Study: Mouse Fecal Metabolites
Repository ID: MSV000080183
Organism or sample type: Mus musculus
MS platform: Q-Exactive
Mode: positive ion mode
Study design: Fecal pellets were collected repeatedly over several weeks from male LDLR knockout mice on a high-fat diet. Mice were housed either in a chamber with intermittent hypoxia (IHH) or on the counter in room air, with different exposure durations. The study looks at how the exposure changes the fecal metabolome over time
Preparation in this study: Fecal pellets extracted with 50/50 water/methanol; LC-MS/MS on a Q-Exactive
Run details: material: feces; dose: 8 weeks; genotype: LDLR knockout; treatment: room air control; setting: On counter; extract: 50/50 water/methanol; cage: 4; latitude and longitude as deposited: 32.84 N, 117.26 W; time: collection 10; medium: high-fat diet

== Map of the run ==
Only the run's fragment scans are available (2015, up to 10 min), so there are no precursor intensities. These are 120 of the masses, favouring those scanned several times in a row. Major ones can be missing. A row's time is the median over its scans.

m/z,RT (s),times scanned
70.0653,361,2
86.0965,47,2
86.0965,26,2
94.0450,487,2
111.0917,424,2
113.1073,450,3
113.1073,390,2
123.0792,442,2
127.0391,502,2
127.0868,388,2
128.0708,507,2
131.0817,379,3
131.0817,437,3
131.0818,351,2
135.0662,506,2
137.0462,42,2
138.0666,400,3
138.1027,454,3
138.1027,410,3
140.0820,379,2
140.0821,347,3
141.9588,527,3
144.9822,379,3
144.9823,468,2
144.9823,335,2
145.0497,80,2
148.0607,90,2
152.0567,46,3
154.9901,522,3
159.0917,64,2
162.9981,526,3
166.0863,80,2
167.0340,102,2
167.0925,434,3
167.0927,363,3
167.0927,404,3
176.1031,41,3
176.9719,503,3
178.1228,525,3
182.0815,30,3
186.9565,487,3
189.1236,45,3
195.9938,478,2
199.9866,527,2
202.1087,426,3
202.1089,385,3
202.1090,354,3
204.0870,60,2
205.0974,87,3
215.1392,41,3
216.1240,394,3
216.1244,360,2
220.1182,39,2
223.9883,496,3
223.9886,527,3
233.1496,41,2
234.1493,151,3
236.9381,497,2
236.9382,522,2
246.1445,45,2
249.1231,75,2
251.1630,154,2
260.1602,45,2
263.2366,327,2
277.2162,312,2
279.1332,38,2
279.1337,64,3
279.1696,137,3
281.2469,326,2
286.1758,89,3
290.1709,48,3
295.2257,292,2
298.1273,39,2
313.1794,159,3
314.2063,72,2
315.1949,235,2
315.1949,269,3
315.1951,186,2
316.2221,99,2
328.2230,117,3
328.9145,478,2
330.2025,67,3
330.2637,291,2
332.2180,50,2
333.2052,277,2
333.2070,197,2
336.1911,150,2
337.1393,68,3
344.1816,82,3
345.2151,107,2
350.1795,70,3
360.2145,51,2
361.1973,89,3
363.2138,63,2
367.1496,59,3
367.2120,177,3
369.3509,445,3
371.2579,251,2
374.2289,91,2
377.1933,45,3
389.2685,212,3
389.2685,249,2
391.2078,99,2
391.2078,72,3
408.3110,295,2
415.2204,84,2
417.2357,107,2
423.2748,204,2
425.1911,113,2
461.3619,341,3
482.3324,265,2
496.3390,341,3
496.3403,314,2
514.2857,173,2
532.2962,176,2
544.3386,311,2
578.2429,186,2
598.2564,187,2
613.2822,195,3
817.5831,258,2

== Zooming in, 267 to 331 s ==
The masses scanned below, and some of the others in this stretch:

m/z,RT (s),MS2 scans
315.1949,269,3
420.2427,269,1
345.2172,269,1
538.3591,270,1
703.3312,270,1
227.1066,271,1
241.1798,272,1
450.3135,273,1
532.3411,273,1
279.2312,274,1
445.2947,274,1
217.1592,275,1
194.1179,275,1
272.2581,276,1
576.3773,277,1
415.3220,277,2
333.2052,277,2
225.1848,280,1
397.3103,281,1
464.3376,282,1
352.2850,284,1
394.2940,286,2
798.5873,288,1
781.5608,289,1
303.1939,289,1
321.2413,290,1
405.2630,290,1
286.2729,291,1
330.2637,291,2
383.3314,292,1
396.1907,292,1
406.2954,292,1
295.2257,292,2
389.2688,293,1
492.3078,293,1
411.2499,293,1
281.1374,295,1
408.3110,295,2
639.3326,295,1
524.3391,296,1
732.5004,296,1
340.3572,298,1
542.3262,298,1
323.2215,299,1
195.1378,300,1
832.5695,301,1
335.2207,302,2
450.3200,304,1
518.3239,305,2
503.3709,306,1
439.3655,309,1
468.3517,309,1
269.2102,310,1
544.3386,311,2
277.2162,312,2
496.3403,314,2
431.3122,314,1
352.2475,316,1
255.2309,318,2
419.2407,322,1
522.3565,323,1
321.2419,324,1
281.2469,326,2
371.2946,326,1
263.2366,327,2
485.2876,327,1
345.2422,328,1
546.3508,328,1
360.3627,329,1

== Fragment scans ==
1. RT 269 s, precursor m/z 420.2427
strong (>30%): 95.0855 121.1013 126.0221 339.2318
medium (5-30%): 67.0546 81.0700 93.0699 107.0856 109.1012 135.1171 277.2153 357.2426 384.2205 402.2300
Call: Ion C20H38NO6S+, likely [M+H]+ of C20H37NO6S; structure open. A better scan would help confirm this.
Fragment ions: 67.0546 C5H7+; 81.0700 C6H9+; 93.0699 C7H9+; 95.0855 C7H11+; 107.0856 C8H11+; 109.1012 C8H13+; 121.1013 C9H13+; 126.0221 C2H8NO3S+; 135.1171 C10H15+; 277.2153 C18H29O2+; 384.2205 C20H34NO4S+ (loss of 2 H2O); 402.2300 C20H36NO5S+ (loss of H2O)

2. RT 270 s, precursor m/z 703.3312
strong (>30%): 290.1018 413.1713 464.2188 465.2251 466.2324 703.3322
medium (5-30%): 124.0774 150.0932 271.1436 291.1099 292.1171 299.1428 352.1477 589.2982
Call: Candidate ion formulas, none certain: C39H45F2N4O6+ 0.84. Top candidate: [M+H]+ of C39H44F2N4O6. If C39H45F2N4O6+: peaks explained: 292.1171 C15H18NO5+, 150.0932 C6H13FNO2+, 124.0774 C4H11FNO2+.

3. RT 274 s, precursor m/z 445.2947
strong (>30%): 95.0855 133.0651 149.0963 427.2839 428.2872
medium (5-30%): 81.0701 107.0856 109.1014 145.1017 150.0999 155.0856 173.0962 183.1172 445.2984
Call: Best ion formula, uncertain: C27H41O5+.
Ranked candidates for C27H40O5 [M+H]+: calcitriol 26,23-lactone, C=C1C(=CC=C2CCCC3(C)C2CCC3C(C)CC2CC(C)(O)C(=O)O2)CC(O)CC1O: 11%; not listed: 89%
Fragment ions: 81.0701 C6H9+; 95.0855 C7H11+; 107.0856 C8H11+; 109.1014 C8H13+; 133.0651 C9H9O+; 145.1017 C11H13+; 149.0963 C10H13O+; 155.0856 C12H11+; 173.0962 C12H13O+; 183.1172 C14H15+; 427.2839 C27H39O4+ (loss of H2O); 445.2984 C27H41O5+ precursor

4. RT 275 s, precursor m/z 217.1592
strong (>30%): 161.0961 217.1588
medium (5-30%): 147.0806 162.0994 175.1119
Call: Ion formula C15H21O+; adduct and structure open.
Fragment ions: 147.0806 C10H11O+ (loss of C5H10); 161.0961 C11H13O+ (loss of C4H8); 175.1119 C12H15O+ (loss of C3H6); 217.1588 C15H21O+ precursor

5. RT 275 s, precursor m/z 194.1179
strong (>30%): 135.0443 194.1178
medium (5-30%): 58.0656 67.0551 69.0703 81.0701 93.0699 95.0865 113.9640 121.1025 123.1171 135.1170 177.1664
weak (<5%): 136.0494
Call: Ion formula C11H16NO2+; adduct and structure open.
Fragment ions: 58.0656 C3H8N+ (loss of C8H8O2); 67.0551 C5H7+ (loss of C6H9NO2); 69.0703 C5H9+ (loss of C6H7NO2); 81.0701 C6H9+ (loss of C5H7NO2); 93.0699 C7H9+ (loss of C4H7NO2); 95.0865 C7H11+ (loss of C4H5NO2); 123.1171 C9H15+ (loss of C2HNO2); 135.0443 C8H7O2+ (loss of C3H9N); 135.1170 C10H15+ (loss of CHNO2); 194.1178 C11H16NO2+ precursor

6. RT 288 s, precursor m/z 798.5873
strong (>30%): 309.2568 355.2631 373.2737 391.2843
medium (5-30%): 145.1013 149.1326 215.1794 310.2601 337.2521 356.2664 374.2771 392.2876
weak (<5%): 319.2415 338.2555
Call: Ion formula C48H80NO8+; adduct and structure open. Another ion of the same compound would help confirm this.
Fragment ions: 145.1013 C11H13+; 149.1326 C11H17+; 215.1794 C16H23+; 309.2568 C23H33+; 319.2415 C24H31+; 337.2521 C24H33O+; 355.2631 C24H35O2+; 373.2737 C24H37O3+; 391.2843 C24H39O4+

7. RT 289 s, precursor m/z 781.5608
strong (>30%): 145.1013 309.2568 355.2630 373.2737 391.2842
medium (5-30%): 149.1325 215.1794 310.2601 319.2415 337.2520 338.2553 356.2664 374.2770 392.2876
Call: Ion formula C48H77O8+; adduct and structure open. Class: Steroids and steroid derivatives.
Fragment ions: 145.1013 C11H13+; 149.1325 C11H17+; 215.1794 C16H23+; 309.2568 C23H33+; 319.2415 C24H31+; 337.2520 C24H33O+; 355.2630 C24H35O2+; 373.2737 C24H37O3+; 391.2842 C24H39O4+

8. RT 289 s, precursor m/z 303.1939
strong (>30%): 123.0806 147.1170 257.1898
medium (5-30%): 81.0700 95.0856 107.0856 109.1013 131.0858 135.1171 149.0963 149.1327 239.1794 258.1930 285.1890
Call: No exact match. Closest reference: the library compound, C=C1CCC2C(C)(C(=O)O)CCCC2(C)C1CCC(=CCO)CO ([M+H-H2O]+ 319.2268), shifted by -16.0313 (-CH4). Ion formula C19H27O3+. The link is tentative.
Fragment ions: 81.0700 C6H9+; 95.0856 C7H11+; 107.0856 C8H11+ (loss of C11H16O3); 109.1013 C8H13+ (loss of C11H14O3); 131.0858 C10H11+ (loss of C9H16O3); 135.1171 C10H15+ (loss of C9H12O3); 147.1170 C11H15+ (loss of C8H12O3); 149.0963 C10H13O+ (loss of C9H14O2); 149.1327 C11H17+ (loss of C8H10O3); 239.1794 C18H23+ (loss of CH2O2 + H2O); 257.1898 C18H25O+ (loss of CH2O2)

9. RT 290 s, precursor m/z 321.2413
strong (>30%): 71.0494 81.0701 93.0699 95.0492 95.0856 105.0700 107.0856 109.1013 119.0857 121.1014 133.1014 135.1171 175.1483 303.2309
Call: Ion C20H33O3+, likely [M+H]+ of C20H32O3; structure open.
Fragment ions: 71.0494 C4H7O+; 81.0701 C6H9+; 93.0699 C7H9+; 95.0492 C6H7O+; 95.0856 C7H11+; 105.0700 C8H9+; 107.0856 C8H11+; 109.1013 C8H13+; 119.0857 C9H11+; 121.1014 C9H13+; 133.1014 C10H13+ (loss of C10H20O3); 135.1171 C10H15+ (loss of C10H18O3); 175.1483 C13H19+ (loss of C7H14O3); 303.2309 C20H31O2+ (loss of H2O)

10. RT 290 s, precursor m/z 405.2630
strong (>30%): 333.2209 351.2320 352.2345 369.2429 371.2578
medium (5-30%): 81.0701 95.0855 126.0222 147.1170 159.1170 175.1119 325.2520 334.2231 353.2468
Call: Ion C24H37O5+, likely [M+H]+ of C24H36O5; structure open.
Ranked candidates for C24H36O5 [M+H]+: 7beta-hydroxy-3,12-dioxo-5beta-cholan-24-oate, CC(CCC(=O)O)C1CCC2C3C(O)CC4CC(=O)CCC4(C)C3CC(=O)C12C: 12%; 3alpha,12alpha-Dihydroxy-6-oxo-5beta-chol-7-en-24-oic Acid, CC(CCC(=O)O)C1CCC2C3=CC(=O)C4CC(O)CCC4(C)C3CC(O)C21C: 4%; not listed: 84%
Fragment ions: 81.0701 C6H9+; 95.0855 C7H11+; 147.1170 C11H15+; 159.1170 C12H15+; 175.1119 C12H15O+; 325.2520 C23H33O+ (loss of CH4O4); 333.2209 C24H29O+; 351.2320 C24H31O2+ (loss of 3 H2O); 369.2429 C24H33O3+ (loss of 2 H2O)

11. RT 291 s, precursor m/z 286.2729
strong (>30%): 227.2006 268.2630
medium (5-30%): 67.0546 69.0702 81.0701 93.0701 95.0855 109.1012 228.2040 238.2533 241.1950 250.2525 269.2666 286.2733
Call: Ion C17H36NO2+, likely [M+H]+ of C17H35NO2; structure open.
Fragment ions: 67.0546 C5H7+; 69.0702 C5H9+; 81.0701 C6H9+; 93.0701 C7H9+; 95.0855 C7H11+; 109.1012 C8H13+; 227.2006 C14H27O2+ (loss of C3H9N); 238.2533 C16H32N+ (loss of CH4O2); 250.2525 C17H32N+ (loss of 2 H2O); 268.2630 C17H34NO+ (loss of H2O); 286.2733 C17H36NO2+ precursor

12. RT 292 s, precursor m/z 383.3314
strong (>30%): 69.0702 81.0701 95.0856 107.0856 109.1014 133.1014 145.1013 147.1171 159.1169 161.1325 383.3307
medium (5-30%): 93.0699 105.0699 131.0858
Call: The ion is best explained as C27H43O+.
Fragment ions: 69.0702 C5H9+; 81.0701 C6H9+; 93.0699 C7H9+; 95.0856 C7H11+; 105.0699 C8H9+; 107.0856 C8H11+; 109.1014 C8H13+; 131.0858 C10H11+; 133.1014 C10H13+; 145.1013 C11H13+; 147.1171 C11H15+; 159.1169 C12H15+; 161.1325 C12H17+; 383.3307 C27H43O+ precursor

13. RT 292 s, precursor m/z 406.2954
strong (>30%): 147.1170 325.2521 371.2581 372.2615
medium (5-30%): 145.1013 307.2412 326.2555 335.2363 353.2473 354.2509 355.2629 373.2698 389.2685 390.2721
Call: Ion C24H40NO4+, likely [M+NH4]+ of C24H36O4; structure open. Class: Steroids and steroid derivatives.
Ranked candidates for C24H36O4 [M+NH4]+: 3,12-Diketocholanic acid, CC(CCC(=O)O)C1CCC2C3CCC4CC(=O)CCC4(C)C3CC(=O)C12C: 45%; 3,7-Diketocholanic acid, CC(CCC(=O)O)C1CCC2C3C(=O)CC4CC(=O)CCC4(C)C3CCC12C: 7%; not listed: 48%
Fragment ions: 145.1013 C11H13+; 147.1170 C11H15+; 307.2412 C23H31+; 325.2521 C23H33O+; 335.2363 C24H31O+; 353.2473 C24H33O2+ (loss of 2 H2O + NH3); 371.2581 C24H35O3+ (loss of H2O + NH3); 389.2685 C24H37O4+ (loss of NH3)

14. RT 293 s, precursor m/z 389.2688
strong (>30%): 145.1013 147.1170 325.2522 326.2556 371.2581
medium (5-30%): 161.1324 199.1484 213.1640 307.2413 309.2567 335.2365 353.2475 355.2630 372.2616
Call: Comes out with scan 13, and together they fit one molecule, C24H36O4, as [M+NH4]+ there and [M+H]+ here. The ion is then C24H37O4+.
Fragment ions: 145.1013 C11H13+; 147.1170 C11H15+; 161.1324 C12H17+; 199.1484 C15H19+ (loss of C9H18O4); 213.1640 C16H21+ (loss of C8H16O4); 309.2567 C23H33+ (loss of CH4O4); 325.2522 C23H33O+ (loss of CH2O2 + H2O); 335.2365 C24H31O+ (loss of 3 H2O); 353.2475 C24H33O2+ (loss of 2 H2O); 371.2581 C24H35O3+ (loss of H2O)

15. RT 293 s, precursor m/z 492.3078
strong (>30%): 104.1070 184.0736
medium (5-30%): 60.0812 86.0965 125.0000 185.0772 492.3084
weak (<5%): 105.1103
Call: Level 3: LPC 16:2 | C24H46NO7P | [M+H]+.
Fragment ions: 60.0812 C3H10N+; 86.0965 C5H12N+; 104.1070 C5H14NO+; 125.0000 C2H6O4P+; 184.0736 C5H15NO4P+; 492.3084 C24H47NO7P+ precursor

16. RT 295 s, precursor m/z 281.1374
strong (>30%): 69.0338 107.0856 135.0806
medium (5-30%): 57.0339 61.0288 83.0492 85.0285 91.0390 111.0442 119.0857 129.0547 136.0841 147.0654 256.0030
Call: Ion formula C15H21O5+; adduct and structure open.
Ranked candidates for C15H22O6 [M+H-H2O]+: Cc1ccc(C2OC(CO)C(O)C(C(O)CO)O2)cc1C: 27%; Cc1ccc(C2OCC(O)C(C(O)C(O)CO)O2)cc1C: 9%; Cc1ccc(C2OCC(O)C(C(O)C(O)CO)O2)c(C)c1: 7%; not listed: 57%
Fragment ions: 57.0339 C3H5O+; 61.0288 C2H5O2+; 69.0338 C4H5O+; 83.0492 C5H7O+ (loss of C10H14O4); 85.0285 C4H5O2+ (loss of C11H16O3); 91.0390 C3H7O3+ (loss of C12H14O2); 107.0856 C8H11+ (loss of C7H10O5); 111.0442 C6H7O2+ (loss of C9H14O3); 119.0857 C9H11+ (loss of C6H10O5); 129.0547 C6H9O3+ (loss of C9H12O2); 135.0806 C9H11O+ (loss of C6H10O4); 147.0654 C6H11O4+ (loss of C9H10O)

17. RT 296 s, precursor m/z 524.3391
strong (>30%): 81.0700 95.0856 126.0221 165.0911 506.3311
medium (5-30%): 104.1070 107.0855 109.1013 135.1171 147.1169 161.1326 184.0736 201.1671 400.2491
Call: Ion formula C29H50NO5S+; adduct and structure open.
Fragment ions: 81.0700 C6H9+; 95.0856 C7H11+; 104.1070 C5H14NO+; 107.0855 C8H11+; 109.1013 C8H13+; 126.0221 C2H8NO3S+; 135.1171 C10H15+; 147.1169 C11H15+; 161.1326 C12H17+; 165.0911 C10H13O2+; 201.1671 C12H25S+; 400.2491 C21H38NO4S+ (loss of C8H12O); 506.3311 C29H48NO4S+ (loss of H2O)

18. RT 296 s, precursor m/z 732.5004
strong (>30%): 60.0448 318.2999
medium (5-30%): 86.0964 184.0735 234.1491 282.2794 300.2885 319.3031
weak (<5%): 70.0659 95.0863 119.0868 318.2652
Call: Fragments with one fitting formula: 86.0964 C5H12N+, 60.0448 C2H6NO+.

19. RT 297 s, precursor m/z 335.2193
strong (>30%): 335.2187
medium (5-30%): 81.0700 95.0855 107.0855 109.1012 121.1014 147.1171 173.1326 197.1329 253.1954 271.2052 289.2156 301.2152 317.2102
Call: C20H30O4, [M+H]+: C=CC1(C)CC(O)C2(CCC3C(C)(C(=O)O)CCCC3(C)C2=O)C1 or an isomer (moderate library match).
Fragment ions: 107.0855 C8H11+; 109.1012 C8H13+; 121.1014 C9H13+; 147.1171 C11H15+ (loss of C9H16O4); 173.1326 C13H17+ (loss of C7H14O4); 253.1954 C19H25+; 271.2052 C19H27O+ (loss of CH2O2 + H2O); 289.2156 C19H29O2+ (loss of CH2O2); 317.2102 C20H29O3+ (loss of H2O); 335.2187 C20H31O4+ precursor

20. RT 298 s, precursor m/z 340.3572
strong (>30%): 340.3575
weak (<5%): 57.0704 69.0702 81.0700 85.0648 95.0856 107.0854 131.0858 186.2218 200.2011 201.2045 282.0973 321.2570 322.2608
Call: Ion formula C22H46NO+; adduct and structure open.
Ranked candidates for C22H46NO [M]+: CCCCCCCCCC[N+](C)(C)CCCCCCCCC(C)=O (in silico): 12%; not listed: 88%
Fragment ions: 57.0704 C4H9+; 69.0702 C5H9+; 81.0700 C6H9+; 85.0648 C5H9O+; 95.0856 C7H11+; 107.0854 C8H11+; 186.2218 C12H28N+ (loss of C10H18O); 200.2011 C12H26NO+ (loss of C10H20); 340.3575 C22H46NO+ precursor

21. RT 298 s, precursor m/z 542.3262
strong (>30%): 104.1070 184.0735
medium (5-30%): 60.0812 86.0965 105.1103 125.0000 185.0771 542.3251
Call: Lipid: LPC 20:5 (C28H48NO7P, [M+H]+).
Fragment ions: 60.0812 C3H10N+; 86.0965 C5H12N+; 104.1070 C5H14NO+; 125.0000 C2H6O4P+; 184.0735 C5H15NO4P+; 542.3251 C28H49NO7P+ precursor

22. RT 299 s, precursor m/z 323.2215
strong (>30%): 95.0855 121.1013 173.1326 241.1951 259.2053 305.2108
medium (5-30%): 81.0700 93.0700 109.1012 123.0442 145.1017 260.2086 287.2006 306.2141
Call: Ion C19H31O4+, likely [M+H]+ of C19H30O4; structure open.
Fragment ions: 81.0700 C6H9+; 93.0700 C7H9+; 95.0855 C7H11+; 109.1012 C8H13+; 121.1013 C9H13+; 123.0442 C7H7O2+; 145.1017 C11H13+ (loss of C8H18O4); 173.1326 C13H17+ (loss of C6H14O4); 241.1951 C18H25+; 259.2053 C18H27O+ (loss of CH2O2 + H2O); 287.2006 C19H27O2+ (loss of 2 H2O); 305.2108 C19H29O3+ (loss of H2O)

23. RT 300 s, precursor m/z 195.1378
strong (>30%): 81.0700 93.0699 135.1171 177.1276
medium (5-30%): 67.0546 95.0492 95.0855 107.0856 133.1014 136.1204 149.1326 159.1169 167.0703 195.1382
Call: Ion formula C12H19O2+; adduct and structure open. Class: Lactones.
Fragment ions: 67.0546 C5H7+ (loss of C7H12O2); 81.0700 C6H9+ (loss of C6H10O2); 93.0699 C7H9+ (loss of C5H10O2); 95.0492 C6H7O+ (loss of C6H12O); 95.0855 C7H11+ (loss of C5H8O2); 107.0856 C8H11+ (loss of C4H8O2); 133.1014 C10H13+ (loss of C2H6O2); 135.1171 C10H15+ (loss of C2H4O2); 149.1326 C11H17+ (loss of CH2O2); 159.1169 C12H15+ (loss of 2 H2O); 177.1276 C12H17O+ (loss of H2O); 195.1382 C12H19O2+ precursor

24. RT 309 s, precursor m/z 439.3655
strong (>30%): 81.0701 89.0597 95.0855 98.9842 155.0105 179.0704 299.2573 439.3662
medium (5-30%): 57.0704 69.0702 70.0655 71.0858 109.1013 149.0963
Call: Best ion formula, uncertain: C24H47N4O3+. Class: Carboxylic acids and derivatives.
Fragment ions: 57.0704 C4H9+; 69.0702 C5H9+; 70.0655 C4H8N+; 71.0858 C5H11+; 81.0701 C6H9+; 95.0855 C7H11+; 109.1013 C8H13+; 149.0963 C10H13O+; 179.0704 C10H11O3+; 299.2573 C18H35O3+ (loss of C6H12N4); 439.3662 C24H47N4O3+ precursor

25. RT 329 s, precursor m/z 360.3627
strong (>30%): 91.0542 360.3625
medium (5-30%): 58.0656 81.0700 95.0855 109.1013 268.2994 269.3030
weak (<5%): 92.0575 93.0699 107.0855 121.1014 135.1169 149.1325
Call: [M]+ of C25H46N; probably Cetalkonium, CCCCCCCCCCCCCCCC[N+](C)(C)Cc1ccccc1 or a near isomer.
Fragment ions: 58.0656 C3H8N+; 81.0700 C6H9+; 91.0542 C7H7+; 93.0699 C7H9+; 95.0855 C7H11+; 107.0855 C8H11+; 109.1013 C8H13+; 121.1014 C9H13+; 135.1169 C10H15+; 149.1325 C11H17+; 268.2994 C18H38N+ (loss of C7H8); 360.3625 C25H46N+ precursor

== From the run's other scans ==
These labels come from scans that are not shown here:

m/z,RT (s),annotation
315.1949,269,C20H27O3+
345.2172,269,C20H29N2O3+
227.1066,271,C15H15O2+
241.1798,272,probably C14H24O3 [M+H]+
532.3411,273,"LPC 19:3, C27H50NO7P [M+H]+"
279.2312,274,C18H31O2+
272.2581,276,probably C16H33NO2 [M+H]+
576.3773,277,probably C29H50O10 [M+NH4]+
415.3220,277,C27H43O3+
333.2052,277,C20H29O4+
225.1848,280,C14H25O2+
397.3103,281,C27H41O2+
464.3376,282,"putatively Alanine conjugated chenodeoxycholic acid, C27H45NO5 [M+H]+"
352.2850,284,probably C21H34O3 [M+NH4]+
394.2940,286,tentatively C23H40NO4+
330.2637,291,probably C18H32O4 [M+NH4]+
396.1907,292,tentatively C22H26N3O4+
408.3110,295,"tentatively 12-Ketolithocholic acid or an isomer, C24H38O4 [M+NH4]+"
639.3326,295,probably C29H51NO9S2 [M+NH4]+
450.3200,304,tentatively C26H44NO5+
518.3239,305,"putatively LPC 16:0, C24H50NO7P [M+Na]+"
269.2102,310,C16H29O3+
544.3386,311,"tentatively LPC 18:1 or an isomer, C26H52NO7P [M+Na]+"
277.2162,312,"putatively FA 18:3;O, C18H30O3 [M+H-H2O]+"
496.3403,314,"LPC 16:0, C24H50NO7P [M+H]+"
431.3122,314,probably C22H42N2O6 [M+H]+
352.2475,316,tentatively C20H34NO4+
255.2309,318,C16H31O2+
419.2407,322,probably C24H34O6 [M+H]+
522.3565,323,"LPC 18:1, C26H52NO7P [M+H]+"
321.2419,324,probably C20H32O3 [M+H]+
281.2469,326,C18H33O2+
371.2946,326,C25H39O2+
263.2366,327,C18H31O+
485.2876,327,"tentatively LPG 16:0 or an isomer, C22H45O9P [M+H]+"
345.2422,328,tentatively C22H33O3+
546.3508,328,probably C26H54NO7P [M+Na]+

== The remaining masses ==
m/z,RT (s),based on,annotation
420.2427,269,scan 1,probably C20H37NO6S [M+H]+
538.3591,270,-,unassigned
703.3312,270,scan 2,unassigned
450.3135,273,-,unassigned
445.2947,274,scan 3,tentatively C27H41O5+
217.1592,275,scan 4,C15H21O+
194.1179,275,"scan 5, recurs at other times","C11H16NO2+ (perhaps background, or a peak's tail)"
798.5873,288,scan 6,probably C48H80NO8+
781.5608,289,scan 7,C48H77O8+
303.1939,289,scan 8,C19H27O3+
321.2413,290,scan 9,probably C20H32O3 [M+H]+
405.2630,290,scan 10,probably C24H36O5 [M+H]+
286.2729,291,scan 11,probably C17H35NO2 [M+H]+
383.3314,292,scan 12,C27H43O+
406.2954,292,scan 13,probably C24H36O4 [M+NH4]+
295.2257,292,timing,probably [M+H-H2O]+ of the molecule that gives 330.2637 (C18H32O4)
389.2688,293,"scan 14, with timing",probably [M+H]+ of the molecule that gives 406.2954 (C24H36O4)
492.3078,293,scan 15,"LPC 16:2, C24H46NO7P [M+H]+"
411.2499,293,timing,probably [M+Na]+ of the molecule that gives 406.2954 (C24H36O4)
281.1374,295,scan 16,C15H21O5+
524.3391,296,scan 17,C29H50NO5S+
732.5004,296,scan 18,unassigned
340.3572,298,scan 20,C22H46NO+
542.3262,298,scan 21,"LPC 20:5, C28H48NO7P [M+H]+"
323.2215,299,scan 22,probably C19H30O4 [M+H]+
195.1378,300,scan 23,C12H19O2+
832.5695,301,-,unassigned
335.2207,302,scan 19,"tentatively C=CC1(C)CC(O)C2(CCC3C(C)(C(=O)O)CCCC3(C)C2=O)C1 or an isomer, C20H30O4 [M+H]+"
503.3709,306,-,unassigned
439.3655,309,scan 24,tentatively C24H47N4O3+
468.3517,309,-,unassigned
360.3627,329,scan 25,"likely Cetalkonium or an isomer, C25H46N [M]+, usually a lab contaminant"

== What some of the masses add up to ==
- At 291 s, 2 masses probably come from one molecule, C18H32O4: 330.2637 [M+NH4]+ and 295.2257 [M+H-H2O]+.
- At 292 s, 3 masses probably come from one molecule, C24H36O4: 406.2954 [M+NH4]+, 389.2688 [M+H]+ and 411.2499 [M+Na]+.